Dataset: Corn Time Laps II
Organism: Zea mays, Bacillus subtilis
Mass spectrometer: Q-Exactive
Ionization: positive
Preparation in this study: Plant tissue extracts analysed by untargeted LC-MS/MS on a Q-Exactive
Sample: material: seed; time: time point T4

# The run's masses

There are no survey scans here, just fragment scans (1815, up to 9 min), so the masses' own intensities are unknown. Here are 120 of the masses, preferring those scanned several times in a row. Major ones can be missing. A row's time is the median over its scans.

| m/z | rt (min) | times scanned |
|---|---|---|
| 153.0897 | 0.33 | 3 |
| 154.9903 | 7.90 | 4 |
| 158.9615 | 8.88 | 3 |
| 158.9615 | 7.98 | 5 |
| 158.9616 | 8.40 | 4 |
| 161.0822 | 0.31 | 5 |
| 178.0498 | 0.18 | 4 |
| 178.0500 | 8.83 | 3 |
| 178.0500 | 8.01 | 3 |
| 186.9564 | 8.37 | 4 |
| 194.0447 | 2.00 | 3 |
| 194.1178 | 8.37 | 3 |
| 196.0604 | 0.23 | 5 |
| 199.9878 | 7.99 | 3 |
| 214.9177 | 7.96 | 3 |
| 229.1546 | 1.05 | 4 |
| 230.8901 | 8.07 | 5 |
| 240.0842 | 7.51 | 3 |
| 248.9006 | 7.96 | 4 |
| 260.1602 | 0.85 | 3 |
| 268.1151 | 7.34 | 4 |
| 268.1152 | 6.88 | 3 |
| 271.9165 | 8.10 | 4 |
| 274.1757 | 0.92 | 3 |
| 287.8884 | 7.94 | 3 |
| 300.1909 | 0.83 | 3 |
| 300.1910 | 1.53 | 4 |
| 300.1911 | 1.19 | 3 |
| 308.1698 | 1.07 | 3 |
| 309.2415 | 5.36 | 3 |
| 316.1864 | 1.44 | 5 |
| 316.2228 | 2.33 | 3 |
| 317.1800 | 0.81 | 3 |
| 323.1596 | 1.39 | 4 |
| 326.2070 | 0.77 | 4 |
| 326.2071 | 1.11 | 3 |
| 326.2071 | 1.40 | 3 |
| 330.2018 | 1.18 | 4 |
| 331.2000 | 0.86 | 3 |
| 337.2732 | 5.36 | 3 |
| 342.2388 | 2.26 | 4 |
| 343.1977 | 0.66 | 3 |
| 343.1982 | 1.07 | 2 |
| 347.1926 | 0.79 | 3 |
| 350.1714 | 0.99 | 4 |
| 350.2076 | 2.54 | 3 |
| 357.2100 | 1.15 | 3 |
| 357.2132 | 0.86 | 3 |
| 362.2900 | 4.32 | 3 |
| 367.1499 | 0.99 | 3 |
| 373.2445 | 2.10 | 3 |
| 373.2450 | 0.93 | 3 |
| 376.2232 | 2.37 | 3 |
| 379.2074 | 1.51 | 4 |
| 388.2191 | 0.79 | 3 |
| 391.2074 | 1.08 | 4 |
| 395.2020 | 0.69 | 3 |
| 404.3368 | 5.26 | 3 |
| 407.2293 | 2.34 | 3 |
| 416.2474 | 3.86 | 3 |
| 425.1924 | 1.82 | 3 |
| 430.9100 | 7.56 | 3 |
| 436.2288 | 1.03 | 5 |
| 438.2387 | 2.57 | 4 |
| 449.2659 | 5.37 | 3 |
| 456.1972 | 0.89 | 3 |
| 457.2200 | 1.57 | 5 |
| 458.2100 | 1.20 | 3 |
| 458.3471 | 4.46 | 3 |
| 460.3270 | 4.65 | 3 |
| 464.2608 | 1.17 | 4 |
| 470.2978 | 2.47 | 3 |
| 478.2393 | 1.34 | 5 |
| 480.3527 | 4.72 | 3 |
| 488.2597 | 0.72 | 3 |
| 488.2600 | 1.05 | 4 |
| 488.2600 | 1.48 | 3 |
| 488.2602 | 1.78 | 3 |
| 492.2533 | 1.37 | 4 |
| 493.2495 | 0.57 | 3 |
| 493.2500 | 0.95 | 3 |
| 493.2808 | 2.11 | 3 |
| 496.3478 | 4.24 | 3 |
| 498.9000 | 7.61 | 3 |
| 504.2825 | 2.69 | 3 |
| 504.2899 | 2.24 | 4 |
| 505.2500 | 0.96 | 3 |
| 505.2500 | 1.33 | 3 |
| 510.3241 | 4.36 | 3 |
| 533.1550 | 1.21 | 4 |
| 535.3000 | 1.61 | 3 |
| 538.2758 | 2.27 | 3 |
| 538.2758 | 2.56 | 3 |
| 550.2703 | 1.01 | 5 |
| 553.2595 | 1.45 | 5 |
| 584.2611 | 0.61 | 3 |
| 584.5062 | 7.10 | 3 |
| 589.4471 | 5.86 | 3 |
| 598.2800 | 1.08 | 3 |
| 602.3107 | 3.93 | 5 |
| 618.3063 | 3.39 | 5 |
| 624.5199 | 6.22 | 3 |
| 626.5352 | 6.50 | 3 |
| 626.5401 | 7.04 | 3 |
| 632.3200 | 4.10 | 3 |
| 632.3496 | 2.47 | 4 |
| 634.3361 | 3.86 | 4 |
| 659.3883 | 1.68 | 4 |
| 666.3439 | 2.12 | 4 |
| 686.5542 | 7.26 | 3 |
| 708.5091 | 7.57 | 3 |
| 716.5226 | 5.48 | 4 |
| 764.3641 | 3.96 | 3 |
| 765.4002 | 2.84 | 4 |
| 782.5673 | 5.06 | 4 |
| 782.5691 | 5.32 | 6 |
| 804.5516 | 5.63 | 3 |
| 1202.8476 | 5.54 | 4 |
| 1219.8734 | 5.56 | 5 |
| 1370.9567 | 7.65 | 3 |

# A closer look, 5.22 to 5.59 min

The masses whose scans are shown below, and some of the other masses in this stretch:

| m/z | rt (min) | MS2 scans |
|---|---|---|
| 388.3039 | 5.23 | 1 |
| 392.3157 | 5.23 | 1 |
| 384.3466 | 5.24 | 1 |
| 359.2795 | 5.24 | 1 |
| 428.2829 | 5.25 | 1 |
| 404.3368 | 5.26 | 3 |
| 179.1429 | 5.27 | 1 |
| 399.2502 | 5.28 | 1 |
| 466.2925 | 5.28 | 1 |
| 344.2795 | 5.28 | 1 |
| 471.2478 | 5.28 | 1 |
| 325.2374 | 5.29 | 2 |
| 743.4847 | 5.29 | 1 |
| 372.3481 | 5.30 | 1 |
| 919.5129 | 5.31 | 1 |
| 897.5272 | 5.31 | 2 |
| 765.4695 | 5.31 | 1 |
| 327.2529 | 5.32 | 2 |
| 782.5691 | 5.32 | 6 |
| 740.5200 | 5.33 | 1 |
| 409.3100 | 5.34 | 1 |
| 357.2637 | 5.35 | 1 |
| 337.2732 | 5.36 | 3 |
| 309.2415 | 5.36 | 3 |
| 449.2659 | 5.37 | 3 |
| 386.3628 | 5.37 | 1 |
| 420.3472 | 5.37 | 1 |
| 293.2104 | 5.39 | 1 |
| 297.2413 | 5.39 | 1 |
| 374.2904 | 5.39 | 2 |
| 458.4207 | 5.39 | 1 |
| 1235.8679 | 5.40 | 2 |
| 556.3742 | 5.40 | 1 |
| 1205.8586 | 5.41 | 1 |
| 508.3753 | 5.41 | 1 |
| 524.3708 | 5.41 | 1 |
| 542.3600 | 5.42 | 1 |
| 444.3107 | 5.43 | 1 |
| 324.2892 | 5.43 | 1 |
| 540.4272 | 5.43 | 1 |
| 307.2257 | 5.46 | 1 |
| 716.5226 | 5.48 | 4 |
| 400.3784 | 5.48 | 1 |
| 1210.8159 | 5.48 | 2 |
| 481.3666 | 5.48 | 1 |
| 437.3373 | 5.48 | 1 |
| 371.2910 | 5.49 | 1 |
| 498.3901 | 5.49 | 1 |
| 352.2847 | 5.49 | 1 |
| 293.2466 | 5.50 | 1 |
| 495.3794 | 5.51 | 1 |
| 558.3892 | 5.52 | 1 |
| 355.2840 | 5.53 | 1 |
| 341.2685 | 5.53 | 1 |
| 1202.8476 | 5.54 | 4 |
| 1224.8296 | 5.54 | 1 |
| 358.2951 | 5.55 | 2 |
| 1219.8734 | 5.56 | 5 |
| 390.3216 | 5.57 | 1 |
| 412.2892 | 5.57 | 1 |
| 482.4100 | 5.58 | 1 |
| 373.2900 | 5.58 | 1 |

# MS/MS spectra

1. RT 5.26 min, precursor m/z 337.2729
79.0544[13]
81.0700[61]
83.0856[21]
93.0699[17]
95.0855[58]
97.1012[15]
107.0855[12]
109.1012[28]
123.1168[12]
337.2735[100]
The ion is C21H37O3+.
Peaks:
337.2735: C21H37O3+ (precursor)
123.1168: C9H15+
109.1012: C8H13+
107.0855: C8H11+
97.1012: C7H13+
95.0855: C7H11+
93.0699: C7H9+
83.0856: C6H11+
81.0700: C6H9+
79.0544: C6H7+

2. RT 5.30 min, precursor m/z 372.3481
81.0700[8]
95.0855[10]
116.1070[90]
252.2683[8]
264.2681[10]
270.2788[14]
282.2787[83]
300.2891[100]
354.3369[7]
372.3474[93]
Likely formula C22H45NO3 ([M+H]+, ion C22H46NO3+).
Peaks:
372.3474: C22H46NO3+ (precursor)
354.3369: C22H44NO2+ (H2O lost)
300.2891: C18H38NO2+ (C4H8O lost)
282.2787: C18H36NO+ (C4H10O2 lost)
270.2788: C17H36NO+
252.2683: C17H34N+
116.1070: C6H14NO+
95.0855: C7H11+
81.0700: C6H9+

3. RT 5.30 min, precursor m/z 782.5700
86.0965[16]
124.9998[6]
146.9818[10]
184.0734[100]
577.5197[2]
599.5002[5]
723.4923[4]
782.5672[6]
The ion is C42H82NNaO8P+. Class: Glycerophospholipids.
Peaks:
782.5672: C42H82NNaO8P+ (precursor)
599.5002: C37H68NaO4+
146.9818: C2H5NaO4P+
86.0965: C5H12N+

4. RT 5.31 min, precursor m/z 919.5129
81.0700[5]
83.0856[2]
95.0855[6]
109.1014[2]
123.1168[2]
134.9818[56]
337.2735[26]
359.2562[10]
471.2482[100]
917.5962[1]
The ion is C44H82NaO14P2+.
Peaks:
359.2562: C21H36NaO3+
337.2735: C21H37O3+
134.9818: CH5NaO4P+
95.0855: C7H11+
81.0700: C6H9+

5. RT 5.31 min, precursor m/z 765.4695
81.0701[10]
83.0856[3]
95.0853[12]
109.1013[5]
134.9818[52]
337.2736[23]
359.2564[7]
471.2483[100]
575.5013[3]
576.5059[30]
Small ions: 95.0853 C7H11+, 81.0701 C6H9+.

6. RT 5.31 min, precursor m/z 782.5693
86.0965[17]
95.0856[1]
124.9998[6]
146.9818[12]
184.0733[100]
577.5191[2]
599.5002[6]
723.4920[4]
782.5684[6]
The ion is C42H82NNaO8P+. Class: Glycerophospholipids.
Peaks:
782.5684: C42H82NNaO8P+ (precursor)
599.5002: C37H68NaO4+
146.9818: C2H5NaO4P+
86.0965: C5H12N+

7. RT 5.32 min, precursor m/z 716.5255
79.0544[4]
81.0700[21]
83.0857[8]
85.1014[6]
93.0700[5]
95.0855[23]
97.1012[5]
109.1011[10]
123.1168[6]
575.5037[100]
Fragments are those of a phosphatidylethanolamine. Mass fits PE 34:2, C39H74NO8P, as [M+H]+. Only the total of carbons and double bonds is known.
Peaks:
575.5037: C37H67O4+
123.1168: C9H15+
109.1011: C8H13+
97.1012: C7H13+
95.0855: C7H11+
93.0700: C7H9+
85.1014: C6H13+
83.0857: C6H11+
81.0700: C6H9+
79.0544: C6H7+

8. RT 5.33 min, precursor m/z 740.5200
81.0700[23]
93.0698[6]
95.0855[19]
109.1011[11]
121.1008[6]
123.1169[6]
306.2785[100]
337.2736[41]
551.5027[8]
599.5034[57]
Lipid: PE 36:4 (C41H74NO8P, [M+H]+). Only the total of carbons and double bonds is known.
Peaks:
599.5034: C39H67O4+
551.5027: C35H67O4+
337.2736: C21H37O3+
306.2785: C20H36NO+
123.1169: C9H15+
121.1008: C9H13+
109.1011: C8H13+
95.0855: C7H11+
93.0698: C7H9+
81.0700: C6H9+

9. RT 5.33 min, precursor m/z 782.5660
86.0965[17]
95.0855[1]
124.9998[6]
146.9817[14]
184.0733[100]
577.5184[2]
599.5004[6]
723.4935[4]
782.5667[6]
The ion is C42H82NNaO8P+. Class: Glycerophospholipids.
Peaks:
782.5667: C42H82NNaO8P+ (precursor)
723.4935: C39H73NaO8P+ (C3H9N lost)
146.9817: C2H5NaO4P+
86.0965: C5H12N+

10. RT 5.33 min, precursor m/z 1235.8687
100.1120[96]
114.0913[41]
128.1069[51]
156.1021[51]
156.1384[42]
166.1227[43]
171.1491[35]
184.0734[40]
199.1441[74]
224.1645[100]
Formula only (level 4): C62H111N11O13, [M+NH4]+.
Peaks:
224.1645: C13H22NO2+
199.1441: C10H19N2O2+
171.1491: C9H19N2O+
166.1227: C10H16NO+
156.1384: C9H18NO+
156.1021: C8H14NO2+
128.1069: C7H14NO+
114.0913: C6H12NO+
100.1120: C6H14N+

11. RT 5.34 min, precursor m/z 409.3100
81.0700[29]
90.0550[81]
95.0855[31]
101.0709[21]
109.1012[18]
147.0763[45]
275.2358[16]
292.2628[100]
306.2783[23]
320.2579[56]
Small ions: 147.0763 C5H11N2O3+, 109.1012 C8H13+, 101.0709 C4H9N2O+, 95.0855 C7H11+, 90.0550 C3H8NO2+, 81.0700 C6H9+.

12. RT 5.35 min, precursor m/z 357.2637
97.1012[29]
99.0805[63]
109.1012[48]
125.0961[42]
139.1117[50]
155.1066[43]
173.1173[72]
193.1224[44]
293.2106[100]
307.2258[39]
Likely formula C20H36O5 ([M+H]+, ion C20H37O5+).
Peaks:
307.2258: C19H31O3+
293.2106: C18H29O3+
193.1224: C12H17O2+
173.1173: C9H17O3+
155.1066: C9H15O2+
139.1117: C9H15O+
125.0961: C8H13O+
109.1012: C8H13+
99.0805: C6H11O+
97.1012: C7H13+

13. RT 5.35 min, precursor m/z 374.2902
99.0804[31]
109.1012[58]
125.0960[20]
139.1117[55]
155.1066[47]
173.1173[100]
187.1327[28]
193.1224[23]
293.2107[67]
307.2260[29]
Appears at about the same time as scan 12, and the two masses fit one molecule, C20H36O5, as [M+H]+ there and [M+NH4]+ here. That would make the ion C20H40NO5+.
Peaks:
307.2260: C19H31O3+
293.2107: C18H29O3+
193.1224: C12H17O2+
187.1327: C10H19O3+
173.1173: C9H17O3+
155.1066: C9H15O2+
139.1117: C9H15O+
125.0960: C8H13O+
109.1012: C8H13+
99.0804: C6H11O+

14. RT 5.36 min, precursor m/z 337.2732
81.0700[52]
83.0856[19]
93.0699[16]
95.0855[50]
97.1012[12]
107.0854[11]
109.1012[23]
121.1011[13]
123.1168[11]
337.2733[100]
The ion is C21H37O3+.
Peaks:
337.2733: C21H37O3+ (precursor)
123.1168: C9H15+
121.1011: C9H13+
109.1012: C8H13+
107.0854: C8H11+
97.1012: C7H13+
95.0855: C7H11+
93.0699: C7H9+
83.0856: C6H11+
81.0700: C6H9+

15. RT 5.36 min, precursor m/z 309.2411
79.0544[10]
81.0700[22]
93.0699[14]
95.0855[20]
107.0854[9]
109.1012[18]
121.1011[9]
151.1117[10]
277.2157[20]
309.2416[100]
The ion is C19H33O3+.
Peaks:
309.2416: C19H33O3+ (precursor)
277.2157: C18H29O2+ (CH4O lost)
151.1117: C10H15O+
121.1011: C9H13+
109.1012: C8H13+
107.0854: C8H11+
95.0855: C7H11+
93.0699: C7H9+
81.0700: C6H9+
79.0544: C6H7+

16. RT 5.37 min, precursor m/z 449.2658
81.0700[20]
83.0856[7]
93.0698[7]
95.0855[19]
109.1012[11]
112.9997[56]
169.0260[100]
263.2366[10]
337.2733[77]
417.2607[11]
Likely formula C22H41O7P ([M+H]+, ion C22H42O7P+). Class: Glycerophospholipids.
Structure candidates for C22H41O7P [M+H]+, most likely first:
CCCCCC=CCC=CCCCCCCCC(=O)OCC(O)COP(=O)(O)OC: 0.44
CCCCCC=CCC=CCCCCCCCC(=O)OC(CO)COP(=O)(O)OC (in silico): 0.05
something else: 0.51
Peaks:
337.2733: C21H37O3+
263.2366: C18H31O+
169.0260: C4H10O5P+
112.9997: CH6O4P+
109.1012: C8H13+
95.0855: C7H11+
93.0698: C7H9+
83.0856: C6H11+
81.0700: C6H9+

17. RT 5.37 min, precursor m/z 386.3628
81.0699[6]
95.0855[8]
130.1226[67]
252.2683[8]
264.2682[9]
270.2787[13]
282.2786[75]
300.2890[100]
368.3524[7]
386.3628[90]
Likely formula C23H47NO3 ([M+H]+, ion C23H48NO3+).
Peaks:
386.3628: C23H48NO3+ (precursor)
368.3524: C23H46NO2+ (H2O lost)
300.2890: C18H38NO2+ (C5H10O lost)
282.2786: C18H36NO+
270.2787: C17H36NO+
252.2683: C17H34N+
130.1226: C7H16NO+
95.0855: C7H11+
81.0699: C6H9+

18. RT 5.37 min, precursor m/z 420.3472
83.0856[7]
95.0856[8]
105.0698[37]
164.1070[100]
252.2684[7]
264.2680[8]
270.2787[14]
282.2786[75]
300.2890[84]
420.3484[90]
Likely formula C26H45NO3 ([M+H]+, ion C26H46NO3+).
Peaks:
420.3484: C26H46NO3+ (precursor)
300.2890: C18H38NO2+
282.2786: C18H36NO+
270.2787: C17H36NO+
264.2680: C18H34N+
252.2684: C17H34N+
164.1070: C10H14NO+
105.0698: C8H9+
95.0856: C7H11+
83.0856: C6H11+

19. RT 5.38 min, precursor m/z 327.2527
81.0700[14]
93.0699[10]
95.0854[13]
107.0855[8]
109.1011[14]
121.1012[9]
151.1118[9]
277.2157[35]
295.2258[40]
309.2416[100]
Likely formula C19H34O4 ([M+H]+, ion C19H35O4+).
Peaks:
309.2416: C19H33O3+ (H2O lost)
295.2258: C18H31O3+ (CH4O lost)
277.2157: C18H29O2+
151.1118: C10H15O+
121.1012: C9H13+
109.1011: C8H13+
107.0855: C8H11+
95.0854: C7H11+
93.0699: C7H9+
81.0700: C6H9+

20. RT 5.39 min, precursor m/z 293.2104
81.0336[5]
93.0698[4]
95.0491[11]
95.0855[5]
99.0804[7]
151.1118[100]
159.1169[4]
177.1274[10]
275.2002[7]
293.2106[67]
The ion is C18H29O3+.
Peaks:
293.2106: C18H29O3+ (precursor)
275.2002: C18H27O2+ (H2O lost)
177.1274: C12H17O+
159.1169: C12H15+
151.1118: C10H15O+
99.0804: C6H11O+
95.0855: C7H11+
95.0491: C6H7O+
81.0336: C5H5O+

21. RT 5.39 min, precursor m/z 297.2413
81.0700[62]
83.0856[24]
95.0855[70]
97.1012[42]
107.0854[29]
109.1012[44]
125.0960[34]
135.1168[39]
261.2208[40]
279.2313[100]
The ion is C18H33O3+.
Peaks:
279.2313: C18H31O2+ (H2O lost)
261.2208: C18H29O+ (2 H2O lost)
135.1168: C10H15+
125.0960: C8H13O+
109.1012: C8H13+
107.0854: C8H11+
97.1012: C7H13+
95.0855: C7H11+
83.0856: C6H11+
81.0700: C6H9+

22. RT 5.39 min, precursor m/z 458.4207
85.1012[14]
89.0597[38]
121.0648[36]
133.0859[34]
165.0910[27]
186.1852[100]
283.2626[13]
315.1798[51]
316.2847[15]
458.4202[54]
Ion formula probably C27H56NO4+.
Peaks:
458.4202: C27H56NO4+ (precursor)
316.2847: C18H38NO3+
283.2626: C18H35O2+
186.1852: C11H24NO+
165.0910: C10H13O2+
121.0648: C8H9O+
85.1012: C6H13+

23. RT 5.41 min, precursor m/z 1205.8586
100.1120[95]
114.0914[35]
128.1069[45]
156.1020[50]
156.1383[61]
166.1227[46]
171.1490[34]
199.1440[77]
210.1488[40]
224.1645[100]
Likely formula C61H109N11O12 ([M+NH4]+, ion C61H113N12O12+). Class: Peptidomimetics.
Structure candidates for C61H109N11O12 [M+NH4]+, most likely first:
Cyclosporin B, CC=CCC(C)C(O)C1C(=O)NC(C)C(=O)N(C)CC(=O)N(C)C(CC(C)C)C(=O)NC(C(C)C)C(=O)N(C)C(CC(C)C)C(=O)NC(C)C(=O)NC(C)C(=O)N(C)C(CC(C)C)C(=O)N(C)C(CC(C)C)C(=O)N(C)C(C(C)C)C(=O)N1C: 0.10
something else: 0.90
Peaks:
224.1645: C13H22NO2+
210.1488: C12H20NO2+
199.1440: C10H19N2O2+
171.1490: C9H19N2O+
166.1227: C10H16NO+
156.1383: C9H18NO+
156.1020: C8H14NO2+
128.1069: C7H14NO+
114.0914: C6H12NO+
100.1120: C6H14N+

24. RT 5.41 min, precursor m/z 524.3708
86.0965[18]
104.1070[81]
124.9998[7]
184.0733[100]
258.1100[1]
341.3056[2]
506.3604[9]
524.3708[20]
Lipid: LPC 18:0 (C26H54NO7P, [M+H]+).
Peaks:
524.3708: C26H55NO7P+ (precursor)
506.3604: C26H53NO6P+ (H2O lost)
184.0733: C5H15NO4P+
124.9998: C2H6O4P+
104.1070: C5H14NO+
86.0965: C5H12N+

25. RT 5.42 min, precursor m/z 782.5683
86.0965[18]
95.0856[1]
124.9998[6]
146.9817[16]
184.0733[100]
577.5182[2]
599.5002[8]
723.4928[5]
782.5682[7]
The ion is C42H82NNaO8P+. Class: Glycerophospholipids.
Peaks:
782.5682: C42H82NNaO8P+ (precursor)
723.4928: C39H73NaO8P+ (C3H9N lost)
599.5002: C37H68NaO4+
146.9817: C2H5NaO4P+
86.0965: C5H12N+

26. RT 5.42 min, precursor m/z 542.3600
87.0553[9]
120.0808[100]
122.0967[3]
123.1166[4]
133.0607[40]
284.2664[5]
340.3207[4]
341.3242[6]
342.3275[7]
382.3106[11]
Likely formula C31H47N3O5 ([M+H]+, ion C31H48N3O5+). Class: Carboxylic acids and derivatives.
Structure candidates for C31H47N3O5 [M+H]+, most likely first:
CCCCCC=CCC=CCCCCCCCC(=O)NC(Cc1ccccc1)C(=O)NC(CC(N)=O)C(=O)O (in silico): 0.16
CCCCCC=CCC=CCCCCCCCC(=O)NC(CC(N)=O)C(=O)NC(Cc1ccccc1)C(=O)O (in silico): 0.05
something else: 0.79
Peaks:
382.3106: C26H40NO+
133.0607: C4H9N2O3+
120.0808: C8H10N+
87.0553: C3H7N2O+

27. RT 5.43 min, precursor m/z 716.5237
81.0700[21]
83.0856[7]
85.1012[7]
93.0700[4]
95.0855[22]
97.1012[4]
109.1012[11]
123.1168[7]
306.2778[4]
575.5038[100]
Fragments are those of a phosphatidylethanolamine. Mass fits PE 34:2, C39H74NO8P, as [M+H]+.
Peaks:
575.5038: C37H67O4+
306.2778: C20H36NO+
123.1168: C9H15+
109.1012: C8H13+
95.0855: C7H11+
93.0700: C7H9+
85.1012: C6H13+
83.0856: C6H11+
81.0700: C6H9+

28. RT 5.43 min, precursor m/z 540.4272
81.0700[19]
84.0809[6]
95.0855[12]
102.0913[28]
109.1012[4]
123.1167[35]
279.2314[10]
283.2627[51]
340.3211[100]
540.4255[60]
Likely formula C31H57NO6 ([M+H]+, ion C31H58NO6+). Class: Fatty Acyls.
Structure candidates for C31H57NO6 [M+H]+, most likely first:
CCCCCCCCCCCCCCCC(=O)OCCN1C(C)(C)CC(OC(=O)CCC(=O)O)CC1(C)C (in silico): 0.23
something else: 0.77
Peaks:
540.4255: C31H58NO6+ (precursor)
340.3211: C21H42NO2+
283.2627: C18H35O2+
279.2314: C18H31O2+
123.1167: C9H15+
109.1012: C8H13+
102.0913: C5H12NO+
95.0855: C7H11+
84.0809: C5H10N+
81.0700: C6H9+

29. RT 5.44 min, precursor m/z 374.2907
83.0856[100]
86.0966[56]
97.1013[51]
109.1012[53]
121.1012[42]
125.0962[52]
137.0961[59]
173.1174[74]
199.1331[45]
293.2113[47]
Comes out with scan 12, and together they fit one molecule, C20H36O5, as [M+H]+ there and [M+NH4]+ here. That would make the ion C20H40NO5+.
Peaks:
293.2113: C18H29O3+
199.1331: C11H19O3+
173.1174: C9H17O3+
137.0961: C9H13O+
125.0962: C8H13O+
121.1012: C9H13+
109.1012: C8H13+
97.1013: C7H13+
83.0856: C6H11+

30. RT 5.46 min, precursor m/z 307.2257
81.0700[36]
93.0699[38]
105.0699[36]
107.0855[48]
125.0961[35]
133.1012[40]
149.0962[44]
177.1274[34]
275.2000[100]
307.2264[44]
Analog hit: FA 18:2;O3 | [M+H-2H2O]+ | delta +14.0157 | +CH2. (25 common, 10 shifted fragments) Ion formula C19H31O3+. Most simply one more CH2 (methylated form or homolog), position undetermined. The scaffold is a hypothesis.
Peaks:
307.2264: C19H31O3+ (precursor)
275.2000: C18H27O2+ (CH4O lost)
177.1274: C12H17O+
149.0962: C10H13O+
133.1012: C10H13+
125.0961: C8H13O+
107.0855: C8H11+
105.0699: C8H9+
93.0699: C7H9+
81.0700: C6H9+

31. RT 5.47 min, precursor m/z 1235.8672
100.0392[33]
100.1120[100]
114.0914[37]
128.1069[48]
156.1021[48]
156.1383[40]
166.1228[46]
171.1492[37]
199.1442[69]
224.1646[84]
Likely formula C62H111N11O13 ([M+NH4]+, ion C62H115N12O13+).
Structure candidates for C62H111N11O13 [M+NH4]+, most likely first:
Cyclosporin C, CC=CCC(C)C(O)C1C(=O)NC(C(C)O)C(=O)N(C)CC(=O)N(C)C(CC(C)C)C(=O)NC(C(C)C)C(=O)N(C)C(CC(C)C)C(=O)NC(C)C(=O)NC(C)C(=O)N(C)C(CC(C)C)C(=O)N(C)C(CC(C)C)C(=O)N(C)C(C(C)C)C(=O)N1C: 0.14
CC=CCC(C)C(O)C1C(=O)NC(CC)C(=O)N(C)CC(=O)N(C)C(CC(C)C)C(=O)NC(C(C)C)C(=O)N(C)C(CC(C)C)C(=O)NC(C)C(=O)NC(C)C(=O)N(C)C(CC(C)C)C(=O)N(C)C(CC(C)(C)O)C(=O)N(C)C(C(C)C)C(=O)N1C: 0.03
CC=CCC(C)C(O)C1C(=O)NC(CC)C(=O)N(C)CC(=O)N(C)C(CC(C)C)C(=O)NC(C(C)C)C(=O)N(C)C(CC(C)C)C(=O)NC(C)C(=O)NC(C)C(=O)N(C)C(CC(C)C)C(=O)N(C)C(CC(C)C)C(=O)N(C)C(O)(C(C)C)C(=O)N1C: 0.03
something else: 0.80
Peaks:
224.1646: C13H22NO2+
199.1442: C10H19N2O2+
171.1492: C9H19N2O+
166.1228: C10H16NO+
156.1383: C9H18NO+
156.1021: C8H14NO2+
128.1069: C7H14NO+
114.0914: C6H12NO+
100.1120: C6H14N+
100.0392: C4H6NO2+

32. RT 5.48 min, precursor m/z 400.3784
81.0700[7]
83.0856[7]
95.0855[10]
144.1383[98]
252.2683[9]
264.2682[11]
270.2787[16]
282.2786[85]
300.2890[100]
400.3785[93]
Likely formula C24H49NO3 ([M+H]+, ion C24H50NO3+).
Peaks:
400.3785: C24H50NO3+ (precursor)
300.2890: C18H38NO2+
282.2786: C18H36NO+
270.2787: C17H36NO+
252.2683: C17H34N+
144.1383: C8H18NO+
95.0855: C7H11+
83.0856: C6H11+
81.0700: C6H9+

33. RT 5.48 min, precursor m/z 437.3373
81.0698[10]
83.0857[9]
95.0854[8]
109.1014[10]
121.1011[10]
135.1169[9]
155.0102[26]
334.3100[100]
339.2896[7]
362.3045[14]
Likely formula C25H44N2O4 ([M+H]+, ion C25H45N2O4+). Class: Carboxylic acids and derivatives.
Structure candidates for C25H44N2O4 [M+H]+, most likely first:
CCCCCC=CCC=CCCCCCCCC(=O)NC(C(=O)NCC(=O)O)C(C)C (in silico): 0.15
something else: 0.85
Peaks:
362.3045: C23H40NO2+ (C2H5NO2 lost)
339.2896: C21H39O3+ (C4H6N2O lost)
334.3100: C22H40NO+
135.1169: C10H15+
121.1011: C9H13+
109.1014: C8H13+
95.0854: C7H11+
83.0857: C6H11+
81.0698: C6H9+

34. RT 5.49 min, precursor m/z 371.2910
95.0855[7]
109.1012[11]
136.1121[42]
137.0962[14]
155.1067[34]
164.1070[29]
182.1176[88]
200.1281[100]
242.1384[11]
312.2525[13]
The ion is C20H39N2O4+. Class: Fatty Acyls.
Peaks:
312.2525: C18H34NO3+ (C2H5NO lost)
242.1384: C12H20NO4+
200.1281: C10H18NO3+
182.1176: C10H16NO2+
164.1070: C10H14NO+
155.1067: C9H15O2+
137.0962: C9H13O+
136.1121: C9H14N+
109.1012: C8H13+
95.0855: C7H11+

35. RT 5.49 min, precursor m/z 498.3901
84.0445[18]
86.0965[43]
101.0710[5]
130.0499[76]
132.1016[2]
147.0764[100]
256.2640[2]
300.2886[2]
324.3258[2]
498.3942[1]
The ion is C27H52N3O5+. Class: Carboxylic acids and derivatives.
Peaks:
498.3942: C27H52N3O5+ (precursor)
147.0764: C5H11N2O3+
130.0499: C5H8NO3+
101.0710: C4H9N2O+
86.0965: C5H12N+
84.0445: C4H6NO+

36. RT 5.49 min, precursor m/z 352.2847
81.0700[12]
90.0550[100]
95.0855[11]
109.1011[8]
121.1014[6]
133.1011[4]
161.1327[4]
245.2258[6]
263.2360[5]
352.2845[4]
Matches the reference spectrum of FA 18:2 amide of alanine: C21H37NO3, ion [M+H]+. Double-bond position and branching are not determined. Class: N-acyl amide.
Peaks:
352.2845: C21H38NO3+ (precursor)
263.2360: C18H31O+ (C3H7NO2 lost)
245.2258: C18H29+
161.1327: C12H17+
133.1011: C10H13+
121.1014: C9H13+
109.1011: C8H13+
95.0855: C7H11+
90.0550: C3H8NO2+
81.0700: C6H9+

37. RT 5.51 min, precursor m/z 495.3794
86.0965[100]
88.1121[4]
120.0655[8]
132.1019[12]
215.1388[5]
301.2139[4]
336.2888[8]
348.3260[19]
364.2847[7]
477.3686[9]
Likely formula C28H50N2O5 ([M+H]+, ion C28H51N2O5+). Class: Carboxylic acids and derivatives.
Structure candidates for C28H50N2O5 [M+H]+, most likely first:
CCCCCC=CCC=CCCCCCCCC(=O)NC(C(=O)NC(C(=O)O)C(C)O)C(C)CC (in silico): 0.14
CCCCCC=CCC=CCCCCCCCC(=O)NC(CC(C)C)C(=O)NC(C(=O)O)C(C)O (in silico): 0.07
something else: 0.79
Peaks:
477.3686: C28H49N2O4+ (H2O lost)
364.2847: C22H38NO3+
348.3260: C23H42NO+
336.2888: C21H38NO2+
215.1388: C10H19N2O3+
132.1019: C6H14NO2+
120.0655: C4H10NO3+
86.0965: C5H12N+

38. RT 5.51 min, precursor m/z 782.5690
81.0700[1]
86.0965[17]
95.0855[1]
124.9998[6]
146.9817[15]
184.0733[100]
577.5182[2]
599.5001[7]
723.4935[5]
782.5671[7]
The ion is C42H82NNaO8P+.
Peaks:
782.5671: C42H82NNaO8P+ (precursor)
723.4935: C39H73NaO8P+ (C3H9N lost)
599.5001: C37H68NaO4+
146.9817: C2H5NaO4P+
86.0965: C5H12N+

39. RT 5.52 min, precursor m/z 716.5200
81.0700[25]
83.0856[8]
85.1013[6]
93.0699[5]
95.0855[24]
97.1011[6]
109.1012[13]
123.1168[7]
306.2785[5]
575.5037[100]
Lipid: PE 34:2 (C39H74NO8P, [M+H]+).
Peaks:
575.5037: C37H67O4+
306.2785: C20H36NO+
123.1168: C9H15+
109.1012: C8H13+
97.1011: C7H13+
95.0855: C7H11+
93.0699: C7H9+
85.1013: C6H13+
83.0856: C6H11+
81.0700: C6H9+

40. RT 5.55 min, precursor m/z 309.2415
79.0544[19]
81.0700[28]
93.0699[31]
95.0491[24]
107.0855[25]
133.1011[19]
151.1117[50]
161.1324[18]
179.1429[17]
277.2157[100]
Elutes with scan 19, and together they fit one molecule, C19H34O4, as [M+H]+ there and [M+H-H2O]+ here. That would make the ion C19H33O3+.
Peaks:
277.2157: C18H29O2+ (CH4O lost)
179.1429: C12H19O+
161.1324: C12H17+
151.1117: C10H15O+
133.1011: C10H13+
107.0855: C8H11+
95.0491: C6H7O+
93.0699: C7H9+
81.0700: C6H9+
79.0544: C6H7+

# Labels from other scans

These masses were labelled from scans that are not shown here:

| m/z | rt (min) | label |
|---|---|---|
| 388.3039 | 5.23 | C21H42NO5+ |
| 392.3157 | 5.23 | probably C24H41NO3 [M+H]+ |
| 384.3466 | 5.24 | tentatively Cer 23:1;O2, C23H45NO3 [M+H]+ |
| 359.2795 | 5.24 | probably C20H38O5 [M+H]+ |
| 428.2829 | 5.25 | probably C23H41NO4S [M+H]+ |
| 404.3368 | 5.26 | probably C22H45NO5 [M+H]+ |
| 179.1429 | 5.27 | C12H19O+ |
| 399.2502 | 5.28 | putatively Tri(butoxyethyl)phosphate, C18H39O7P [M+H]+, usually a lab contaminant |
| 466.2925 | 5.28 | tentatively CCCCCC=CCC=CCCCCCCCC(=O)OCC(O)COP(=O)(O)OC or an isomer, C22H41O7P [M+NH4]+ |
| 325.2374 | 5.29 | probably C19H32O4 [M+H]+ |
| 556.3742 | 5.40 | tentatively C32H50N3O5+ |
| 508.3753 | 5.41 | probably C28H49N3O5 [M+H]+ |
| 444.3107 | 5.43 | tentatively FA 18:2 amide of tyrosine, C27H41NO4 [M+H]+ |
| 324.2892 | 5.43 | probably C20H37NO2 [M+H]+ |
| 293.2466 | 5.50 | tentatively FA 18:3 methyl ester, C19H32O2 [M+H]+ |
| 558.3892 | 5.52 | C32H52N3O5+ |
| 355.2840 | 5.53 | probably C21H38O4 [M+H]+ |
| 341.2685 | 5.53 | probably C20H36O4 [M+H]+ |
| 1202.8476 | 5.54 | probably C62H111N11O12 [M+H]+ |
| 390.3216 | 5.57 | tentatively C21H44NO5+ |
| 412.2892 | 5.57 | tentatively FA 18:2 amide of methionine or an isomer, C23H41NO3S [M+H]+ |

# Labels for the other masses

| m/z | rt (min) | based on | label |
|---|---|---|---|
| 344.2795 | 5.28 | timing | probably [M+NH4]+ of the molecule that gives 327.2529 (C19H34O4) |
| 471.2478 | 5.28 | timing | probably [M+Na]+ of the molecule that gives 466.2925 (tentatively CCCCCC=CCC=CCCCCCCCC(=O)OCC(O)COP(=O)(O)OC or an isomer) |
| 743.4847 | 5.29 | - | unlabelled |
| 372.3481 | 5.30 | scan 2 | probably C22H45NO3 [M+H]+ |
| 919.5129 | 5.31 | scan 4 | C44H82NaO14P2+ |
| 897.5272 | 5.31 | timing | probably [2M+H]+ of the molecule that gives 466.2925 (tentatively CCCCCC=CCC=CCCCCCCCC(=O)OCC(O)COP(=O)(O)OC or an isomer) |
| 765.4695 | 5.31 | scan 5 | unlabelled |
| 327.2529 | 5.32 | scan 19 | probably C19H34O4 [M+H]+ |
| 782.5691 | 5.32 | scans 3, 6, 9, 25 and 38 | C42H82NNaO8P+ |
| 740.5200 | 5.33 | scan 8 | PE 36:4, C41H74NO8P [M+H]+ |
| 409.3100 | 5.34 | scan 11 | unlabelled |
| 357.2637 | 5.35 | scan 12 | probably C20H36O5 [M+H]+ |
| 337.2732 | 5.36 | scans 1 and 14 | C21H37O3+ |
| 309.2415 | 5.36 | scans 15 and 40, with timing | probably [M+H-H2O]+ of the molecule that gives 327.2529 (C19H34O4) |
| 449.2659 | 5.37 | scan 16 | probably C22H41O7P [M+H]+ |
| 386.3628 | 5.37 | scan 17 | probably C23H47NO3 [M+H]+ |
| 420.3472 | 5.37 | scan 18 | probably C26H45NO3 [M+H]+ |
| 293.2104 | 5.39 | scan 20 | C18H29O3+ |
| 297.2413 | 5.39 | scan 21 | C18H33O3+ |
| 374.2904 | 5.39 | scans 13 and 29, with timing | probably [M+NH4]+ of the molecule that gives 357.2637 (C20H36O5) |
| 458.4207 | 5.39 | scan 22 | tentatively C27H56NO4+ |
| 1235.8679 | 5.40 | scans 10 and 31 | probably C62H111N11O13 [M+NH4]+ |
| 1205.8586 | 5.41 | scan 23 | probably C61H109N11O12 [M+NH4]+ |
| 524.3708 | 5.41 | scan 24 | LPC 18:0, C26H54NO7P [M+H]+ |
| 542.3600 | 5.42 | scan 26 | probably C31H47N3O5 [M+H]+ |
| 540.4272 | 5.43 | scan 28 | probably C31H57NO6 [M+H]+ |
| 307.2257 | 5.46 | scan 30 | C19H31O3+ |
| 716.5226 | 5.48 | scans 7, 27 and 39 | PE 34:2, C39H74NO8P [M+H]+ |
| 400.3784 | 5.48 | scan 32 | probably C24H49NO3 [M+H]+ |
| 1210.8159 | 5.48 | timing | probably [M+Na]+ of the molecule that gives 1205.8586 (C61H109N11O12) |
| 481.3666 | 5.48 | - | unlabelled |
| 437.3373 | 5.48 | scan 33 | probably C25H44N2O4 [M+H]+ |
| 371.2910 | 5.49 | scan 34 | C20H39N2O4+ |
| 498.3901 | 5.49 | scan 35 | C27H52N3O5+ |
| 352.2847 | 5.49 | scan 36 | putatively FA 18:2 amide of alanine, C21H37NO3 [M+H]+ |
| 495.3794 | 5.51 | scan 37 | probably C28H50N2O5 [M+H]+ |
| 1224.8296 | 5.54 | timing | probably [M+Na]+ of the molecule that gives 1202.8476 (C62H111N11O12) |
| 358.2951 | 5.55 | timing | probably [M+NH4]+ of the molecule that gives 341.2685 (C20H36O4) |
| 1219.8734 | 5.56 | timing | probably [M+NH4]+ of the molecule that gives 1202.8476 (C62H111N11O12) |
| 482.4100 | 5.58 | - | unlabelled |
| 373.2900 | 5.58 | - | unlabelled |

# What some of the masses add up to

- At 5.28 min, 3 masses probably come from one molecule, tentatively CCCCCC=CCC=CCCCCCCCC(=O)OCC(O)COP(=O)(O)OC or an isomer (C22H41O7P): 466.2925 [M+NH4]+, 471.2478 [M+Na]+ and 897.5272 [2M+H]+.
- At 5.32 min, 3 masses probably come from one molecule, C19H34O4: 327.2529 [M+H]+, 344.2795 [M+NH4]+ and 309.2415 [M+H-H2O]+.
- At 5.35 min, 2 masses probably come from one molecule, C20H36O5: 357.2637 [M+H]+ and 374.2904 [M+NH4]+.
- At 5.41 min, 2 masses probably come from one molecule, C61H109N11O12: 1205.8586 [M+NH4]+ and 1210.8159 [M+Na]+.
- At 5.53 min, 2 masses probably come from one molecule, C20H36O4: 341.2685 [M+H]+ and 358.2951 [M+NH4]+.
- At 5.54 min, 3 masses probably come from one molecule, C62H111N11O12: 1202.8476 [M+H]+, 1224.8296 [M+Na]+ and 1219.8734 [M+NH4]+.